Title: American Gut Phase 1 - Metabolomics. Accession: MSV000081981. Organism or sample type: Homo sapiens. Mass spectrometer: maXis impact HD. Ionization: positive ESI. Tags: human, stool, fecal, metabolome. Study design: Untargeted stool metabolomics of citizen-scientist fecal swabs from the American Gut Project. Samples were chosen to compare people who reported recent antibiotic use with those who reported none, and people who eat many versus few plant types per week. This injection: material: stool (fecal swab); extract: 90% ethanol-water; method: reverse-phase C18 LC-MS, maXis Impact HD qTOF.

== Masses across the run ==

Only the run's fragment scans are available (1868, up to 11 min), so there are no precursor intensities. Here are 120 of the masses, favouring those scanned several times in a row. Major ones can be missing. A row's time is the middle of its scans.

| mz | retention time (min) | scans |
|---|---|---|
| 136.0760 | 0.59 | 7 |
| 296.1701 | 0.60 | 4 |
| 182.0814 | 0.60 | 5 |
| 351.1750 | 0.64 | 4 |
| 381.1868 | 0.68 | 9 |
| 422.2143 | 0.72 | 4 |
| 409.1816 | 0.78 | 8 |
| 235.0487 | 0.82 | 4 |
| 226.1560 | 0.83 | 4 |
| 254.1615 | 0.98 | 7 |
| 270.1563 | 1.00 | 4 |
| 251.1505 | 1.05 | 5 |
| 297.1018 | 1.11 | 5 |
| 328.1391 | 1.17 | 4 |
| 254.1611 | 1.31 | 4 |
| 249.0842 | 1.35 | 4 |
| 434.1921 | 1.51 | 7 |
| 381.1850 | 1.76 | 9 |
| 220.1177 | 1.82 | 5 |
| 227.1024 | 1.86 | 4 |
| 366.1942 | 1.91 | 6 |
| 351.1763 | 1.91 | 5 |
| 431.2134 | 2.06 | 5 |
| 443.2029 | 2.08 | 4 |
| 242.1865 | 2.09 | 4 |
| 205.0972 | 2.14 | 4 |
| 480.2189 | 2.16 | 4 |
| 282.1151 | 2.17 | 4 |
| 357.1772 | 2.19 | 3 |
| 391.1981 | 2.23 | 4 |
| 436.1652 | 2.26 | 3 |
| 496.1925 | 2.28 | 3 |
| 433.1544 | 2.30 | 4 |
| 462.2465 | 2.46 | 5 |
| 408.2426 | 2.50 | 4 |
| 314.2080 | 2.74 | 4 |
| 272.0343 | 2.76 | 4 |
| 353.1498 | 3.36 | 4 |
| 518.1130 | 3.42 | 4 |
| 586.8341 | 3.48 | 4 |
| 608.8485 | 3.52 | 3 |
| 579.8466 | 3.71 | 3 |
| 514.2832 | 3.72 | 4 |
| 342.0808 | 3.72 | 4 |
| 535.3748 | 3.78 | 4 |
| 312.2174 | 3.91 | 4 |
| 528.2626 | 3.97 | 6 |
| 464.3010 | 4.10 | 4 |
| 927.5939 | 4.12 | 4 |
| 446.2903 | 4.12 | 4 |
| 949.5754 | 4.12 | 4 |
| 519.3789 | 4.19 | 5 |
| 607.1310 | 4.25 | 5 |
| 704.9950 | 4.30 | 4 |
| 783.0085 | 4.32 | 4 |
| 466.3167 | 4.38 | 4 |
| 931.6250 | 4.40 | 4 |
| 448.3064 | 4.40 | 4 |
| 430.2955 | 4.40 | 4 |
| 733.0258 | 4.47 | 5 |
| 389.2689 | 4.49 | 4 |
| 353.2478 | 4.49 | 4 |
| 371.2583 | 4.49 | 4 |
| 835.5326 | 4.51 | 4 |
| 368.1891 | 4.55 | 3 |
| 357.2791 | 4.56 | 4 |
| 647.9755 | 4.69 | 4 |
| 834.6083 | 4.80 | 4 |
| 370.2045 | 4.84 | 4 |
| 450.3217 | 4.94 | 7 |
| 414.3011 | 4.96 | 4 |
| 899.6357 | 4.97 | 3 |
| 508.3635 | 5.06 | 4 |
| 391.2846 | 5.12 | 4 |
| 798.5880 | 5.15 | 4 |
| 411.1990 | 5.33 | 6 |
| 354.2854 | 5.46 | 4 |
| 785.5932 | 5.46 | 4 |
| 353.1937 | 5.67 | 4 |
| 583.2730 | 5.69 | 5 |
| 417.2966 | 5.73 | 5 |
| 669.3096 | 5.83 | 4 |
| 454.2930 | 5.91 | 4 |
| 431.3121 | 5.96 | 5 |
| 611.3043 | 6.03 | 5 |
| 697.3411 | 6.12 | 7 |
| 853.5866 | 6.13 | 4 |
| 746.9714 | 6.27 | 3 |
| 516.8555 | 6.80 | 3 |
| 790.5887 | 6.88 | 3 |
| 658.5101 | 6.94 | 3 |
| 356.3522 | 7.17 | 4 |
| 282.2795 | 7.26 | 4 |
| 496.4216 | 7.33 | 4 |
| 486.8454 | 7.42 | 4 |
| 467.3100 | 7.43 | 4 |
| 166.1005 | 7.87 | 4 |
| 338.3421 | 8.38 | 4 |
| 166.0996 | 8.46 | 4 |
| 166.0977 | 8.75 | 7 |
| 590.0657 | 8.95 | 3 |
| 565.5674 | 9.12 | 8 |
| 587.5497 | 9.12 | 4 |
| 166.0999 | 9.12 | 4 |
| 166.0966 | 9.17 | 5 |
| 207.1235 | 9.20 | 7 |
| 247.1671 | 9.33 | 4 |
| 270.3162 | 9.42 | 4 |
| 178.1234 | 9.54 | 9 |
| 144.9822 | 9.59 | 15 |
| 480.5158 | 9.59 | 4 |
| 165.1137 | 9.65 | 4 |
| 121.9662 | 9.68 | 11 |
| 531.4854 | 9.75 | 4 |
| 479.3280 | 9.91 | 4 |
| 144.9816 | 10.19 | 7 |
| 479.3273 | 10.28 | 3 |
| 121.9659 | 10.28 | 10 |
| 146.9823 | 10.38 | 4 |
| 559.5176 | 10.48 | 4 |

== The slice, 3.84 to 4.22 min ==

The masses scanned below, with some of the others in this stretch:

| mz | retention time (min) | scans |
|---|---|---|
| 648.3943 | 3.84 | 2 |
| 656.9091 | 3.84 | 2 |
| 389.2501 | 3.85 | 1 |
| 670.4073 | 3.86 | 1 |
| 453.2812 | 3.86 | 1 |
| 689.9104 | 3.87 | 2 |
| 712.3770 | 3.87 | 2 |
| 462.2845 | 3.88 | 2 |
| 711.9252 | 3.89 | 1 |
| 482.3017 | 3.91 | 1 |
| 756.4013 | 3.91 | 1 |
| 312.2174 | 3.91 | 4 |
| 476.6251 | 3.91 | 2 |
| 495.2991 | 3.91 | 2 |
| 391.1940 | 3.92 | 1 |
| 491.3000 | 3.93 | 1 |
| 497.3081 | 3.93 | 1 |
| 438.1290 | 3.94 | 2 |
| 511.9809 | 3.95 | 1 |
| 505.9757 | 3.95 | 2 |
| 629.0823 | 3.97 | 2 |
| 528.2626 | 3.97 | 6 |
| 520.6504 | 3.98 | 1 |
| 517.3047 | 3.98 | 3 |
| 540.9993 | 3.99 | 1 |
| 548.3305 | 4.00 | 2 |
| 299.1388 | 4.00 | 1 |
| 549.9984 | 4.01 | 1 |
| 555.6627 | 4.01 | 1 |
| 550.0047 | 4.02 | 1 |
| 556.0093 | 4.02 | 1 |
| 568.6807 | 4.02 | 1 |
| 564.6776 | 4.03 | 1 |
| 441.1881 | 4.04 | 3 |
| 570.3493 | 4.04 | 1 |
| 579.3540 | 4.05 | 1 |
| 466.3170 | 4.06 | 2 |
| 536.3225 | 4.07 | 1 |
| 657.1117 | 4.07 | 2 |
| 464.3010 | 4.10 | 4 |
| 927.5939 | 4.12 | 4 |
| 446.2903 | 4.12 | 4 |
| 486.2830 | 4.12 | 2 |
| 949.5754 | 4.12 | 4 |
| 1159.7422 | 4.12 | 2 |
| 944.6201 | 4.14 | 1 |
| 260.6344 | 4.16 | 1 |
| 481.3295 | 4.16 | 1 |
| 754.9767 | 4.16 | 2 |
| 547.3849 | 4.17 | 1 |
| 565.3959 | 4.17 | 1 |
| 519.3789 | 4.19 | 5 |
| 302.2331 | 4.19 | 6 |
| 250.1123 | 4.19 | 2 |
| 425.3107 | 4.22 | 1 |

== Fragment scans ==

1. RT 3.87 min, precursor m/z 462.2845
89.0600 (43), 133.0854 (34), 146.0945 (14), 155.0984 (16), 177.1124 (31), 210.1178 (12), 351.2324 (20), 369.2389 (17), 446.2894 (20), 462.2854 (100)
Tentative composition C26H40NO6+.

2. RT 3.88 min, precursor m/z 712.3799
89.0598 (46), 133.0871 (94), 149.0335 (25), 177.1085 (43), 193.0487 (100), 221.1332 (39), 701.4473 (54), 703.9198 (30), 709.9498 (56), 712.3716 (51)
By mass alone: 89.0598 C4H9O2+.

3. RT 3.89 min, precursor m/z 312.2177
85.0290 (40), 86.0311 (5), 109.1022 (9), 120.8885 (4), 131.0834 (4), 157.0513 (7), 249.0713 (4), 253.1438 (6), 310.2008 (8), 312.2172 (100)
Ion formula C17H30NO4+; adduct and structure open. This scan alone may not settle the call.
Fragment ions: 312.2172 = C17H30NO4+ (precursor); 253.1438 = C14H21O4+ (loss of C3H9N); 109.1022 = C8H13+; 85.0290 = C4H5O2+

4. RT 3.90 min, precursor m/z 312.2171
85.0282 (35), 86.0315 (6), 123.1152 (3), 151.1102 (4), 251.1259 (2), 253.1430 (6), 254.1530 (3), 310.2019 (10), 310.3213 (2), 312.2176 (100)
Ion formula C17H30NO4+; adduct and structure open. Likely class: Fatty Acyls.
Fragment ions: 312.2176 = C17H30NO4+ (precursor); 253.1430 = C14H21O4+ (loss of C3H9N); 85.0282 = C4H5O2+

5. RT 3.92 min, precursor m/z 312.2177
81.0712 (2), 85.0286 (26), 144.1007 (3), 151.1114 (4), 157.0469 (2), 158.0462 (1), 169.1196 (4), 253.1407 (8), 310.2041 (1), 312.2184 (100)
Ion formula C17H30NO4+; adduct and structure open. This scan alone may not settle the call.
Fragment ions: 312.2184 = C17H30NO4+ (precursor); 151.1114 = C10H15O+; 85.0286 = C4H5O2+

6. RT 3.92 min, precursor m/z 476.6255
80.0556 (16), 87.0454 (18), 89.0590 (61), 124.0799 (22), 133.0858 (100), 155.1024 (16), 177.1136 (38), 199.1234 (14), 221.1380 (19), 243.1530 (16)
By mass alone: 133.0858 C6H13O3+.

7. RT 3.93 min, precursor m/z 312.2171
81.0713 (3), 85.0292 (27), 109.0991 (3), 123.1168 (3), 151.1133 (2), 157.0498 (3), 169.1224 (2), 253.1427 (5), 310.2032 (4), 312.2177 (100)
Lipid: CAR 10:2 (C17H29NO4, [M+H]+).
Fragment ions: 312.2177 = C17H30NO4+ (precursor); 169.1224 = C10H17O2+; 157.0498 = C7H9O4+; 123.1168 = C9H15+; 85.0292 = C4H5O2+

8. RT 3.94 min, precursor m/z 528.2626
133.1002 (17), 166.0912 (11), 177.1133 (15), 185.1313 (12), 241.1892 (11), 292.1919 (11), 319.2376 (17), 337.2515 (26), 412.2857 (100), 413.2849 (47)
Tentative composition C26H42NO8S+. This scan alone may not settle the call.

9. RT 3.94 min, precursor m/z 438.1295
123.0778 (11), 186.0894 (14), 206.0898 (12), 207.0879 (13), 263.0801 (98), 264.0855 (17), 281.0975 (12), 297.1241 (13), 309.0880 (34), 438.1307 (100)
Tentative composition C22H20N3O7+.
Fragment ions: 438.1307 = C22H20N3O7+ (precursor); 309.0880 = C17H13N2O4+; 297.1241 = C17H17N2O3+; 281.0975 = C21H13O+; 263.0801 = C13H13NO5+•

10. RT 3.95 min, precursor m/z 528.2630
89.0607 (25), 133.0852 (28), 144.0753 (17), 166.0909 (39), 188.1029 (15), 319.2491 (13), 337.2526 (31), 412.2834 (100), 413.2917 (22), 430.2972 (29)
Tentative composition C26H42NO8S+.
Fragment ions: 430.2972 = C26H40NO4+ (loss of H2O4S); 413.2917 = C23H41O6+; 412.2834 = C23H40O6+•; 337.2526 = C24H33O+; 319.2491 = C17H35O5+; 133.0852 = C6H13O3+; 89.0607 = C4H9O2+

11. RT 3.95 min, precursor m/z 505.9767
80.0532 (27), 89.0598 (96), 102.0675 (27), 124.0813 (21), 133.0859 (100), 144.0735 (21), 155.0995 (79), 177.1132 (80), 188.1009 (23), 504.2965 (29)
By mass alone: 133.0859 C6H13O3+, 89.0598 C4H9O2+.

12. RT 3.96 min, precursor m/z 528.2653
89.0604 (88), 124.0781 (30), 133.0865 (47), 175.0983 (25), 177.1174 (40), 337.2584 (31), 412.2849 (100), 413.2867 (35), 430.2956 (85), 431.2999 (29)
Likely formula C26H41NO8S ([M+H]+, ion C26H42NO8S+).

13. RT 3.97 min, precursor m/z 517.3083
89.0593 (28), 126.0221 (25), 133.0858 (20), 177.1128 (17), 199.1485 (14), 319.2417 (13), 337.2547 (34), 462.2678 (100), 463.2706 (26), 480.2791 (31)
By mass alone: 133.0858 C6H13O3+.

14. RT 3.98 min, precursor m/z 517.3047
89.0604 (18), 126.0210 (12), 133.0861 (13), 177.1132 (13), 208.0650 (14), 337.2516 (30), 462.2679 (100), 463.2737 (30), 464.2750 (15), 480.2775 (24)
By mass alone: 133.0861 C6H13O3+, 89.0604 C4H9O2+.

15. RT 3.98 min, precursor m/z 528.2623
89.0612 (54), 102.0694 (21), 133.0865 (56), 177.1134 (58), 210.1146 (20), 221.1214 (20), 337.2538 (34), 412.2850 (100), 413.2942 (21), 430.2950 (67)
Tentative composition C26H42NO8S+.

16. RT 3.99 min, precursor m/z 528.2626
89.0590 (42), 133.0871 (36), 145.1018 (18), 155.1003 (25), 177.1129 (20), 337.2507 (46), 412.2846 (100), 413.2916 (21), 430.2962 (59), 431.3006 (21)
Tentative composition C26H42NO8S+.

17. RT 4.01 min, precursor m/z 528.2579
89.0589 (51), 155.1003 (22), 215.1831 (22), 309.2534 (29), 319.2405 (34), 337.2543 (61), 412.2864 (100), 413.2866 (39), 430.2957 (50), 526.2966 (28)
Unknown.

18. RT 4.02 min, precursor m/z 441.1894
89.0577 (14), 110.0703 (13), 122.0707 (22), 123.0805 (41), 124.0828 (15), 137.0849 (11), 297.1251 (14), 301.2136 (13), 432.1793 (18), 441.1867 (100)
By mass alone: 123.0805 C8H11O+.

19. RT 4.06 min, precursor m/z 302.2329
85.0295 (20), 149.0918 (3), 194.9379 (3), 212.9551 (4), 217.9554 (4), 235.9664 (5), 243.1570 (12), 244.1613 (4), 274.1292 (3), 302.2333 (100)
Ion formula C16H32NO4+; adduct and structure open. This scan alone may not settle the call.

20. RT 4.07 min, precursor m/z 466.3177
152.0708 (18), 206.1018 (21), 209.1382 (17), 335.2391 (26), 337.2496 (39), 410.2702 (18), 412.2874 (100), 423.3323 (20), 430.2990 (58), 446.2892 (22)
Tentative composition C26H44NO6+. This scan alone may not settle the call.

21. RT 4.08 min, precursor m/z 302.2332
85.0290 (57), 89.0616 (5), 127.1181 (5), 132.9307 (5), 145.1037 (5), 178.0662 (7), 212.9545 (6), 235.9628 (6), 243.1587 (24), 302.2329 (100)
Ion formula C16H32NO4+; adduct and structure open. This scan alone may not settle the call.
Fragment ions: 302.2329 = C16H32NO4+ (precursor); 243.1587 = C13H23O4+ (loss of C3H9N); 85.0290 = C4H5O2+

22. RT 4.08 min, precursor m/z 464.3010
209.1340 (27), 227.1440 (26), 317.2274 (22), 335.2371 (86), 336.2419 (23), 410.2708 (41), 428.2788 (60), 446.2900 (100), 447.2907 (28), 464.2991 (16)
Likely formula C26H41NO6 ([M+H]+, ion C26H42NO6+). Likely class: Steroids and steroid derivatives.
Chance of each structure for C26H41NO6 [M+H]+: 44% 7-oxo-glycodeoxycholate, CC(CCC(=O)NCC(=O)O)C1CCC2C3C(=O)CC4CC(O)CCC4(C)C3CC(O)C12C; 56% not listed
Fragment ions: 464.2991 = C26H42NO6+ (precursor); 446.2900 = C26H40NO5+ (loss of H2O); 428.2788 = C26H38NO4+ (loss of 2 H2O); 410.2708 = C26H36NO3+ (loss of 3 H2O); 335.2371 = C24H31O+; 317.2274 = C24H29+; 227.1440 = C16H19O+

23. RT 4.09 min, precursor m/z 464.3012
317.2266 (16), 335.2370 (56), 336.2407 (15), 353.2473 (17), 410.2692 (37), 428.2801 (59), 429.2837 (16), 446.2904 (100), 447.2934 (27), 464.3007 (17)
Ion formula C26H42NO6+; adduct and structure open. Likely class: Steroids and steroid derivatives.
Fragment ions: 464.3007 = C26H42NO6+ (precursor); 446.2904 = C26H40NO5+ (loss of H2O); 428.2801 = C26H38NO4+ (loss of 2 H2O); 410.2692 = C26H36NO3+ (loss of 3 H2O); 353.2473 = C24H33O2+; 335.2370 = C24H31O+; 317.2266 = C24H29+

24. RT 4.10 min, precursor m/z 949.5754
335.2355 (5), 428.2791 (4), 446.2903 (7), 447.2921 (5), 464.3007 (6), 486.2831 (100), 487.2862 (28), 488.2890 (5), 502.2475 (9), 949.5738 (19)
Elutes with scan 22, and the two masses fit one molecule, C26H41NO6, as [M+H]+ there and [2M+Na]+ here. So this ion is probably C52H82N2NaO12+.
Fragment ions: 949.5738 = C52H82N2NaO12+ (precursor); 486.2831 = C26H41NNaO6+; 446.2903 = C26H40NO5+; 335.2355 = C22H32NaO+

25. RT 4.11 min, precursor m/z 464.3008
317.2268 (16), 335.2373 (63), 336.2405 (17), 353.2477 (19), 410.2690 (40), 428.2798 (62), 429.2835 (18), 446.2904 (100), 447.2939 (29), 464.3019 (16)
Ion formula C26H42NO6+; adduct and structure open.
Fragment ions: 464.3019 = C26H42NO6+ (precursor); 446.2904 = C26H40NO5+ (loss of H2O); 428.2798 = C26H38NO4+ (loss of 2 H2O); 410.2690 = C26H36NO3+ (loss of 3 H2O); 353.2477 = C24H33O2+; 335.2373 = C24H31O+; 317.2268 = C24H29+

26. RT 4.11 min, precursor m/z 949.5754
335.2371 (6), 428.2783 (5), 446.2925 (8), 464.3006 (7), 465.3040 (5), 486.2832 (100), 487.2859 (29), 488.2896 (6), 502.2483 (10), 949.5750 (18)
Comes out with scan 22, and together they fit one molecule, C26H41NO6, as [M+H]+ there and [2M+Na]+ here. Tentatively 7-oxo-glycodeoxycholate, CC(CCC(=O)NCC(=O)O)C1CCC2C3C(=O)CC4CC(O)CCC4(C)C3CC(O)C12C (C26H41NO6, [2M+Na]+). This ion alone may not settle the call.
Fragment ions: 949.5750 = C52H82N2NaO12+ (precursor); 486.2832 = C26H41NNaO6+; 428.2783 = C24H39NNaO4+; 335.2371 = C24H31O+

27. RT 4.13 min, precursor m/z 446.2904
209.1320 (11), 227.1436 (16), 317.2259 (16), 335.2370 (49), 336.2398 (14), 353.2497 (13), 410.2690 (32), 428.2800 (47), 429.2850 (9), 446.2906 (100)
Appears at about the same time as scan 26, and together they fit one molecule, C26H41NO6, as [2M+Na]+ there and [M+H-H2O]+ here. Tentatively 7-oxo-glycodeoxycholate, CC(CCC(=O)NCC(=O)O)C1CCC2C3C(=O)CC4CC(O)CCC4(C)C3CC(O)C12C (C26H41NO6, [M+H-H2O]+). Likely class: Steroids and steroid derivatives.
Chance of each structure for C26H41NO6 [M+H-H2O]+: 52% 7-oxo-glycodeoxycholate, CC(CCC(=O)NCC(=O)O)C1CCC2C3C(=O)CC4CC(O)CCC4(C)C3CC(O)C12C; 48% not listed
Fragment ions: 446.2906 = C26H40NO5+ (precursor); 428.2800 = C26H38NO4+ (loss of H2O); 410.2690 = C26H36NO3+ (loss of 2 H2O); 335.2370 = C24H31O+; 317.2259 = C24H29+; 227.1436 = C16H19O+; 209.1320 = C16H17+

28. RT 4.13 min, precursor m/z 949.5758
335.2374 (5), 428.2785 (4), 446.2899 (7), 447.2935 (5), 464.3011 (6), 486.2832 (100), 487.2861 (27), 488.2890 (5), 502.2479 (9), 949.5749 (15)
Comes out with scan 22, and together they fit one molecule, C26H41NO6, as [M+H]+ there and [2M+Na]+ here. Tentatively 7-oxo-glycodeoxycholate, CC(CCC(=O)NCC(=O)O)C1CCC2C3C(=O)CC4CC(O)CCC4(C)C3CC(O)C12C (C26H41NO6, [2M+Na]+). This ion alone may not settle the call.
Fragment ions: 949.5749 = C52H82N2NaO12+ (precursor); 486.2832 = C26H41NNaO6+; 464.3011 = C26H42NO6+; 447.2935 = C21H44NaO8+; 428.2785 = C24H39NNaO4+; 335.2374 = C24H31O+

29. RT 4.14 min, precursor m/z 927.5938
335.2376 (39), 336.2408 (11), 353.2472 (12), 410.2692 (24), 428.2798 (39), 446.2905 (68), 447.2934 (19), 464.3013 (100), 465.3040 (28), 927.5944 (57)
Comes out with scan 26, and together they fit one molecule, C26H41NO6, as [2M+Na]+ there and [2M+H]+ here. That would make the ion C52H83N2O12+.
Fragment ions: 927.5944 = C52H83N2O12+ (precursor); 464.3013 = C26H42NO6+; 446.2905 = C26H40NO5+; 428.2798 = C26H38NO4+; 410.2692 = C26H36NO3+; 353.2472 = C24H33O2+; 335.2376 = C24H31O+

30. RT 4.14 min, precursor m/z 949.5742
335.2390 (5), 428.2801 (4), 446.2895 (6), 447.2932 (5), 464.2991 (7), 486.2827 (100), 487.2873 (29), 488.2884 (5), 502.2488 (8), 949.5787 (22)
Elutes with scan 22, and together they fit one molecule, C26H41NO6, as [M+H]+ there and [2M+Na]+ here. Tentatively 7-oxo-glycodeoxycholate, CC(CCC(=O)NCC(=O)O)C1CCC2C3C(=O)CC4CC(O)CCC4(C)C3CC(O)C12C (C26H41NO6, [2M+Na]+). This ion alone may not settle the call.
Fragment ions: 486.2827 = C26H41NNaO6+; 464.2991 = C24H43NNaO6+; 447.2932 = C21H44NaO8+

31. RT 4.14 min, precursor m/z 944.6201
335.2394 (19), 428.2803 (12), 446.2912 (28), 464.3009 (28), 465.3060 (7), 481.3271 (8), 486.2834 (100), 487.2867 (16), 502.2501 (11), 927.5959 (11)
Appears at about the same time as scan 26, and together they fit one molecule, C26H41NO6, as [2M+Na]+ there and [2M+NH4]+ here. Tentatively 7-oxo-glycodeoxycholate, CC(CCC(=O)NCC(=O)O)C1CCC2C3C(=O)CC4CC(O)CCC4(C)C3CC(O)C12C (C26H41NO6, [2M+NH4]+). Likely class: Steroids and steroid derivatives. This ion alone may not settle the call.
Fragment ions: 927.5959 = C52H83N2O12+ (loss of NH3); 502.2501 = C33H32N3O2+; 481.3271 = C26H45N2O6+; 464.3009 = C26H42NO6+; 446.2912 = C26H40NO5+; 428.2803 = C26H38NO4+

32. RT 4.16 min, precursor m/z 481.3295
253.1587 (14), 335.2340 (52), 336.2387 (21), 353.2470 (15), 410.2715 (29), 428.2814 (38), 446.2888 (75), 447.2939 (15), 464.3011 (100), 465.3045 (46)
Tentatively 7-oxo-glycodeoxycholate, CC(CCC(=O)NCC(=O)O)C1CCC2C3C(=O)CC4CC(O)CCC4(C)C3CC(O)C12C (C26H41NO6, [M+NH4]+). Likely class: Steroids and steroid derivatives.
Chance of each structure for C26H41NO6 [M+NH4]+: 57% 7-oxo-glycodeoxycholate, CC(CCC(=O)NCC(=O)O)C1CCC2C3C(=O)CC4CC(O)CCC4(C)C3CC(O)C12C; 43% not listed
Fragment ions: 464.3011 = C26H42NO6+ (loss of NH3); 428.2814 = C26H38NO4+ (loss of 2 H2O + NH3); 353.2470 = C24H33O2+; 335.2340 = C19H31N2O3+; 253.1587 = C18H21O+

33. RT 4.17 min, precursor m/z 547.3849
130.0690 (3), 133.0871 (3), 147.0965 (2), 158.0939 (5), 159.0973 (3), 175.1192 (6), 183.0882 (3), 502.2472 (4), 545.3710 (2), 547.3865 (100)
Tentative composition C30H51N4O5+.

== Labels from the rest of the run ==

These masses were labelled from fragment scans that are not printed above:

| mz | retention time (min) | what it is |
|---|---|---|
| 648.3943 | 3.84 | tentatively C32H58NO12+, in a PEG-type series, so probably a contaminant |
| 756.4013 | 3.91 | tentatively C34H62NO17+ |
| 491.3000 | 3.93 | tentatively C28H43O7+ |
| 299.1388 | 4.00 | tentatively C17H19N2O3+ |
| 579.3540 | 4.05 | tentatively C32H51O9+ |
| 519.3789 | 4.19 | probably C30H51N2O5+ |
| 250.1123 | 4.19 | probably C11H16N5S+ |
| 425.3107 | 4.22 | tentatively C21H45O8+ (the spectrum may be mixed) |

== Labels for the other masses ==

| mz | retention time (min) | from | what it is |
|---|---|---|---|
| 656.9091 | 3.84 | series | likely a PEG-type polymer or detergent, one of a series 44.026 Da apart in neutral mass |
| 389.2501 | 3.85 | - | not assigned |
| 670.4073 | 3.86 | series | likely a PEG-type polymer or detergent, one of a series 44.026 Da apart in neutral mass |
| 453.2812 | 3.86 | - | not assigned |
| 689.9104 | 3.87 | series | likely a PEG-type polymer or detergent, one of a series 44.026 Da apart in neutral mass |
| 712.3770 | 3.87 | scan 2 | not assigned |
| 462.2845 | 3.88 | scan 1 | tentatively C26H40NO6+ |
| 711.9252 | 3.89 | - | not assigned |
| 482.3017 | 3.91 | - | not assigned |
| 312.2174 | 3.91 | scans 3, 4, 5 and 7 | CAR 10:2, C17H29NO4 [M+H]+ |
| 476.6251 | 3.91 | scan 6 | not assigned |
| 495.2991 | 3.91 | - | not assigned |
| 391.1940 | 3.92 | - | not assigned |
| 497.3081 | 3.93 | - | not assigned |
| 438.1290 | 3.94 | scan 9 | tentatively C22H20N3O7+ |
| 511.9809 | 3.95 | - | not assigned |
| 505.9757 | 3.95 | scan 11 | not assigned |
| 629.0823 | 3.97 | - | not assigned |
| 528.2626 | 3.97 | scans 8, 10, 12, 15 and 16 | probably C26H41NO8S [M+H]+ |
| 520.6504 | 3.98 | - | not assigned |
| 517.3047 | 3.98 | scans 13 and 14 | not assigned |
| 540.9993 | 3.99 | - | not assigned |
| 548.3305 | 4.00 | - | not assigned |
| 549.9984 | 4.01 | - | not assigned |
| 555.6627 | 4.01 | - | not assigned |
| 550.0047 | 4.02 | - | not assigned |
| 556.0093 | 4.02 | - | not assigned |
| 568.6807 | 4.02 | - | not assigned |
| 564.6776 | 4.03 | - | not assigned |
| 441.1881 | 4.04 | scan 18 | not assigned |
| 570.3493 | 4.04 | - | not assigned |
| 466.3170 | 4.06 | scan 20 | tentatively C26H44NO6+ |
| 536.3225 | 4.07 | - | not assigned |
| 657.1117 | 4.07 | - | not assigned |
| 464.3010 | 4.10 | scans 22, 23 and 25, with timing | probably [M+H]+ of the molecule that gives 446.2903 (tentatively 7-oxo-glycodeoxycholate) |
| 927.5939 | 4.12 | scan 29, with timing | probably [2M+H]+ of the molecule that gives 446.2903 (tentatively 7-oxo-glycodeoxycholate) |
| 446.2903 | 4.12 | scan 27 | tentatively 7-oxo-glycodeoxycholate, C26H41NO6 [M+H-H2O]+ |
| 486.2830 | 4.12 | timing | probably [M+Na]+ of the molecule that gives 481.3295 (tentatively 7-oxo-glycodeoxycholate) |
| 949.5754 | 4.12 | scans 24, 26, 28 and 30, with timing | probably [2M+Na]+ of the molecule that gives 446.2903 (tentatively 7-oxo-glycodeoxycholate) |
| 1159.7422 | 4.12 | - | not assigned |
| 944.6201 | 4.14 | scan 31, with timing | probably [2M+NH4]+ of the molecule that gives 446.2903 (tentatively 7-oxo-glycodeoxycholate) |
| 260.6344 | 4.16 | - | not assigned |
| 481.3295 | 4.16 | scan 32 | tentatively 7-oxo-glycodeoxycholate, C26H41NO6 [M+NH4]+ |
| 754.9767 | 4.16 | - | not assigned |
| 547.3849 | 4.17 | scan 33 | tentatively C30H51N4O5+ |
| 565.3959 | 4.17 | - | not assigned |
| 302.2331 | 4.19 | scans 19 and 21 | probably C16H32NO4+ |

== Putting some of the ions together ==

- At 4.12 min, 5 masses probably come from one molecule, tentatively 7-oxo-glycodeoxycholate (C26H41NO6): 446.2903 [M+H-H2O]+, 464.3010 [M+H]+, 927.5939 [2M+H]+, 949.5754 [2M+Na]+ and 944.6201 [2M+NH4]+.
- At 4.16 min, 2 masses probably come from one molecule, tentatively 7-oxo-glycodeoxycholate (C26H41NO6): 481.3295 [M+NH4]+ and 486.2830 [M+Na]+.